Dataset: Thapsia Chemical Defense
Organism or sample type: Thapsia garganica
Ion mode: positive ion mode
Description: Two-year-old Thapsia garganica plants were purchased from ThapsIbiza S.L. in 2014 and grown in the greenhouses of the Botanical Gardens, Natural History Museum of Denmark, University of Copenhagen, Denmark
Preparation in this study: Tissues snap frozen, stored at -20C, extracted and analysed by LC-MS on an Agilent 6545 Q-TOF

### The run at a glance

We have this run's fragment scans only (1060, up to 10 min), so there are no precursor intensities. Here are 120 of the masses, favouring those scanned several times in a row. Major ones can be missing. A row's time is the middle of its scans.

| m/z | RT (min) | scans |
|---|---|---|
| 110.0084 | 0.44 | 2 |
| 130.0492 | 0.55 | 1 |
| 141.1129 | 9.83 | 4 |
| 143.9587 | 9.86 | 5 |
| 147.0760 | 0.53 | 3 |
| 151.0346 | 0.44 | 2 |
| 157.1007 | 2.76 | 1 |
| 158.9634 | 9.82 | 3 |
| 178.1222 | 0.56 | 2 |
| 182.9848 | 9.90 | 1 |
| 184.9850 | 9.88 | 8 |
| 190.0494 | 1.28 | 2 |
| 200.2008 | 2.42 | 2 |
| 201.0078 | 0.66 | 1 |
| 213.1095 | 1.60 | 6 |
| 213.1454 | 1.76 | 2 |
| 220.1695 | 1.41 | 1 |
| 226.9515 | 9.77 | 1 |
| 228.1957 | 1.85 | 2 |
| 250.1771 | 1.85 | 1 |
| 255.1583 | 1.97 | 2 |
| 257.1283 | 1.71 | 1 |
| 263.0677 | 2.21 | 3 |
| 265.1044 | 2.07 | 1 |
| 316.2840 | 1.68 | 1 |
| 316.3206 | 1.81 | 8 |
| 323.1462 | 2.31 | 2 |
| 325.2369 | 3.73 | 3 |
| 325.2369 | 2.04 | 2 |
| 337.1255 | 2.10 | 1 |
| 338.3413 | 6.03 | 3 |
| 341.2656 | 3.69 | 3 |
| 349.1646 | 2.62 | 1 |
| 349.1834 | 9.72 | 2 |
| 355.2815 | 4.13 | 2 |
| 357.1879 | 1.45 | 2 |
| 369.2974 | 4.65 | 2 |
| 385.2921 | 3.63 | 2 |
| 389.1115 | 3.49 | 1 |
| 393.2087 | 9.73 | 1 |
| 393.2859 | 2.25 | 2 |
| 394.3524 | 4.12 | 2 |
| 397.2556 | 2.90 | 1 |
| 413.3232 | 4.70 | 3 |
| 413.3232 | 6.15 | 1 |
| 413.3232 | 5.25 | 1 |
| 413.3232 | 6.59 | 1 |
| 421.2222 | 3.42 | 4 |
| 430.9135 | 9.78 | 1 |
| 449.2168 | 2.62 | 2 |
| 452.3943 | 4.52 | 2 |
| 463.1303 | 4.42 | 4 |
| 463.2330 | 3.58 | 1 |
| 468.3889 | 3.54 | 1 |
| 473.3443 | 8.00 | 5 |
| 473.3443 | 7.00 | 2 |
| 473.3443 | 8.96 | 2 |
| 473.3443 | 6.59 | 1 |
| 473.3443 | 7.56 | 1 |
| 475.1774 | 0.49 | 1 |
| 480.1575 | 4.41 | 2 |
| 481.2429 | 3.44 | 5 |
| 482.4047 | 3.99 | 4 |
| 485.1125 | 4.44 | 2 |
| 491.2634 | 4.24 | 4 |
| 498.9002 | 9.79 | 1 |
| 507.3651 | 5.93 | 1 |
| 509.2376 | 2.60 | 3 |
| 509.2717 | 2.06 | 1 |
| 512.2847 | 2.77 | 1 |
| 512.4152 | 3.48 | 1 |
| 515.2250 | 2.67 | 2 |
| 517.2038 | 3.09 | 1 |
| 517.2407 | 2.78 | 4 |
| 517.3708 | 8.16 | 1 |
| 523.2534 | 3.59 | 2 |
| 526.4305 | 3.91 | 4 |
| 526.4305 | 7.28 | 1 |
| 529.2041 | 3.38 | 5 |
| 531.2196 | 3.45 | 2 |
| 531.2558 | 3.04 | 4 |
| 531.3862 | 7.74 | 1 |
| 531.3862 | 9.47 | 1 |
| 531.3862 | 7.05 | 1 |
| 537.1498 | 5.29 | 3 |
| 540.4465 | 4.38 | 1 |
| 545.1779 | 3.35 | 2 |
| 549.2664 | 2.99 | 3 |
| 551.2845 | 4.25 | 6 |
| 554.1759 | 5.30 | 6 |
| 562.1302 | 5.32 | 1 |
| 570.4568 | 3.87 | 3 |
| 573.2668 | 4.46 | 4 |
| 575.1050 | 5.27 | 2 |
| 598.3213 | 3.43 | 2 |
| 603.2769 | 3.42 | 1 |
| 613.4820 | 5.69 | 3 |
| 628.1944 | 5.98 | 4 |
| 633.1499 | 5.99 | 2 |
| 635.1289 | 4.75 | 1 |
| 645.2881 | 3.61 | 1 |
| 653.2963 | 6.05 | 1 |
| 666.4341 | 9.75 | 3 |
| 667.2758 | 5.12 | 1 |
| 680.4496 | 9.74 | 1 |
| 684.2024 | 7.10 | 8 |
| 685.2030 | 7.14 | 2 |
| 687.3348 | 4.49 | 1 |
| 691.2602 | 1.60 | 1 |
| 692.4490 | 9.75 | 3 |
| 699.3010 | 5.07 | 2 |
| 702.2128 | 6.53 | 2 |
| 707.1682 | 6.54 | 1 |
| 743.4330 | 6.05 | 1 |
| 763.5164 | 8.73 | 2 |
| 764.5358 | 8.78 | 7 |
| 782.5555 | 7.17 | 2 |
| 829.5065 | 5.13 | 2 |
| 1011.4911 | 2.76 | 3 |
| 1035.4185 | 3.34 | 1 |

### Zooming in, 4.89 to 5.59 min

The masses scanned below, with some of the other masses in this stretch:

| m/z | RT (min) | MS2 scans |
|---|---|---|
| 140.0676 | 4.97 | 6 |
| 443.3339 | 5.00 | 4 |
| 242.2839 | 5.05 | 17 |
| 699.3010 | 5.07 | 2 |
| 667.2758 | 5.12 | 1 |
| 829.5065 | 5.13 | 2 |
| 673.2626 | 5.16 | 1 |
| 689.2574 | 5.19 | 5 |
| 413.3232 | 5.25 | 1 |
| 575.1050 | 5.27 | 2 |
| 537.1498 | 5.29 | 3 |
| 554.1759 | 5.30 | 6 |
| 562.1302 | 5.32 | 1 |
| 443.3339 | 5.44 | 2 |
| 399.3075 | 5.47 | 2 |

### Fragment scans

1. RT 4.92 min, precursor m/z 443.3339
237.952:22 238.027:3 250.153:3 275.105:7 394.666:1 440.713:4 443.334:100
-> Best ion formula, uncertain: C23H48NaO6+. This scan alone may not settle the call.

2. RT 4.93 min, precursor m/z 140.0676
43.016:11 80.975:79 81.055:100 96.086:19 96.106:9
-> Composition C5H11NNaO2+; not identified further. Another ion of the same compound would help confirm this.

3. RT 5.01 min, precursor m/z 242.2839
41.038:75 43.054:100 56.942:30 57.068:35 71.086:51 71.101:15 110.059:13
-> Composition C16H36N+; not identified further. Likely class: Organonitrogen compounds. This scan alone may not settle the call.

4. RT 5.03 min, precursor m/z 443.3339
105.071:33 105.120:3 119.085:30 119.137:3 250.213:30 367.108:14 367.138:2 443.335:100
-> Best ion formula, uncertain: C23H48NaO6+. This scan alone may not settle the call.

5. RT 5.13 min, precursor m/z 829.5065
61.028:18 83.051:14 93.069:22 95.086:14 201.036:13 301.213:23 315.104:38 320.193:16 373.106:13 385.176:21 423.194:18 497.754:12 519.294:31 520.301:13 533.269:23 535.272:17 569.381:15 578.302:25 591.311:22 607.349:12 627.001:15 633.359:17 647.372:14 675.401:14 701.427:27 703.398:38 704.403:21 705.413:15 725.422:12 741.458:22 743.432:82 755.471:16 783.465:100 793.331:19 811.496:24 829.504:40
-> Mass differences fit H2O to 811.496, C2H6O to 783.465. By mass alone: 95.086 C7H11+, 93.069 C7H9+, 61.028 C2H5O2+.

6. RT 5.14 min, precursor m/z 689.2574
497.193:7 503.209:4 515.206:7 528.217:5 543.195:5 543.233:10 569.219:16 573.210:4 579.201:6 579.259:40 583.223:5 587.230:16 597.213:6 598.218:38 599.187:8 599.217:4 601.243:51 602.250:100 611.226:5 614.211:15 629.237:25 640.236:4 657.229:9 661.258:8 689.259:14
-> Ranked ion formulas (unconfirmed): C38H41O12+ 0.35; C26H45N2O19+ 0.11. Mass differences fit C2H4O2 to 629.237.

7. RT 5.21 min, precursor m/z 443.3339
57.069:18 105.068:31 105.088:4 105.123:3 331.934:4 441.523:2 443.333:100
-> Best ion formula, uncertain: C23H48NaO6+. Likely class: Organooxygen compounds. This scan alone may not settle the call.
Chance of each structure for C23H48O6 [M+Na]+:
  2-[2-[2-[2-(2-tridecoxyethoxy)ethoxy]ethoxy]ethoxy]ethanol, CCCCCCCCCCCCCOCCOCCOCCOCCOCCO: 0.13
  CC(C)CCCCCCCCCCOCCOCCOCCOCCOCCO: 0.03
  something else: 0.84

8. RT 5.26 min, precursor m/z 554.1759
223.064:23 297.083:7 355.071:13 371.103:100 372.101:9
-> Likely siloxane background ion.

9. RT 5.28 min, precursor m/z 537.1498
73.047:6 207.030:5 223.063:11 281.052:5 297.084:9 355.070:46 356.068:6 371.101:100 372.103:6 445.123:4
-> Likely siloxane background ion.

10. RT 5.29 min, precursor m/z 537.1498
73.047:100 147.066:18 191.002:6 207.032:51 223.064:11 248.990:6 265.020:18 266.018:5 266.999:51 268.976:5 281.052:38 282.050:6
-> Likely siloxane background ion.

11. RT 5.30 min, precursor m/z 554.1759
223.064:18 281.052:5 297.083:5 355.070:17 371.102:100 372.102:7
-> Likely siloxane background ion.

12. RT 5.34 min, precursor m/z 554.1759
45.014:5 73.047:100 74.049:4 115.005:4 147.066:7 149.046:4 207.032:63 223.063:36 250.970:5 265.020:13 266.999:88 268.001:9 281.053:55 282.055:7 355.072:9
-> Likely siloxane background ion.

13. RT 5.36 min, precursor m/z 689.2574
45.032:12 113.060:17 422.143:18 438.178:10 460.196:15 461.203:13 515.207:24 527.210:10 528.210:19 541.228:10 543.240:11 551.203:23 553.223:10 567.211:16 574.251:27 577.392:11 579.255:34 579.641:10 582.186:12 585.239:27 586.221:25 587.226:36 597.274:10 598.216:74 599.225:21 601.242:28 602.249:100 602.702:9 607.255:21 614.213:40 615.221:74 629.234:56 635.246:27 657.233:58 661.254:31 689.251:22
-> Likely formula C37H38N4O8 ([M+Na]+, ion C37H38N4NaO8+). Another ion of the same compound would help confirm this.

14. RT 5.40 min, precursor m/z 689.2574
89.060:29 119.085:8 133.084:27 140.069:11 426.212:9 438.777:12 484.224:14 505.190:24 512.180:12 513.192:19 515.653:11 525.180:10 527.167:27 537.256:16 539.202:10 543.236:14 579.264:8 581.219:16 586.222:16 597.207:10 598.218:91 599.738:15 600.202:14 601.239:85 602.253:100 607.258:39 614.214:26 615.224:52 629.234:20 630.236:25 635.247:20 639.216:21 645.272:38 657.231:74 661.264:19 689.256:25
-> Likely formula C37H38N4O8 ([M+Na]+, ion C37H38N4NaO8+). Another ion of the same compound would help confirm this.

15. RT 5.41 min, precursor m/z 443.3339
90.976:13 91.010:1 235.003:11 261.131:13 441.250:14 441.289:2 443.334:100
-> Best ion formula, uncertain: C23H48NaO6+. This scan alone may not settle the call.

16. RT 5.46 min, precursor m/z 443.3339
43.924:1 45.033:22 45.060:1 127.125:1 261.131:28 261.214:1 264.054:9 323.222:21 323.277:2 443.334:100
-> Best ion formula, uncertain: C23H48NaO6+. This scan alone may not settle the call.
Chance of each structure for C23H48O6 [M+Na]+:
  2-[2-[2-[2-(2-tridecoxyethoxy)ethoxy]ethoxy]ethoxy]ethanol, CCCCCCCCCCCCCOCCOCCOCCOCCOCCO: 0.18
  CC(C)CCCCCCCCCCOCCOCCOCCOCCOCCO: 0.03
  something else: 0.79

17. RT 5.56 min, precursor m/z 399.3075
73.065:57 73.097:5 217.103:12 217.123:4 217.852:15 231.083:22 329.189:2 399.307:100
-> Best ion formula, uncertain: C21H44NaO5+. This scan alone may not settle the call.
Chance of each structure for C21H44O5 [M+Na]+:
  2-[2-[2-(2-tridecoxyethoxy)ethoxy]ethoxy]ethanol, CCCCCCCCCCCCCOCCOCCOCCOCCO: 0.28
  something else: 0.72

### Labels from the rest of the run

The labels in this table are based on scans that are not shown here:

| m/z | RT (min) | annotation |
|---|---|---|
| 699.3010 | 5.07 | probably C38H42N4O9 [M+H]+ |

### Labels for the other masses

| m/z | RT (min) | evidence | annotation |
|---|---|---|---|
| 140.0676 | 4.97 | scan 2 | probably C5H11NNaO2+ |
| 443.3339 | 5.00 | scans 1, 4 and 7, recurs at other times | tentatively C23H48NaO6+ (perhaps background, or a peak's tail) |
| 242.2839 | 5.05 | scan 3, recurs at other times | probably C16H36N+ (perhaps background, or a peak's tail) |
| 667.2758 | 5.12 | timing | probably [M+H]+ of the molecule that gives 689.2574 (C37H38N4O8) |
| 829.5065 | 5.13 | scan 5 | unassigned |
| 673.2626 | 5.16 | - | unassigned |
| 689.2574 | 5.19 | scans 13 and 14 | probably C37H38N4O8 [M+Na]+ |
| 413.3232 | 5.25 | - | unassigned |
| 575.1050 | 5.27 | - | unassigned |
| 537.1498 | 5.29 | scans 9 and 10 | probably a siloxane background ion |
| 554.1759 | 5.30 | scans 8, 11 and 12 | probably a siloxane background ion |
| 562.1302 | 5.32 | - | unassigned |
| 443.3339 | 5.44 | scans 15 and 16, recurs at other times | tentatively C23H48NaO6+ (perhaps background, or a peak's tail) |
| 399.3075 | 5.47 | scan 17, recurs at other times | tentatively C21H44NaO5+ (perhaps background, or a peak's tail) |

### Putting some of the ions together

- At 5.19 min, 2 masses probably come from one molecule, C37H38N4O8: 689.2574 [M+Na]+ and 667.2758 [M+H]+.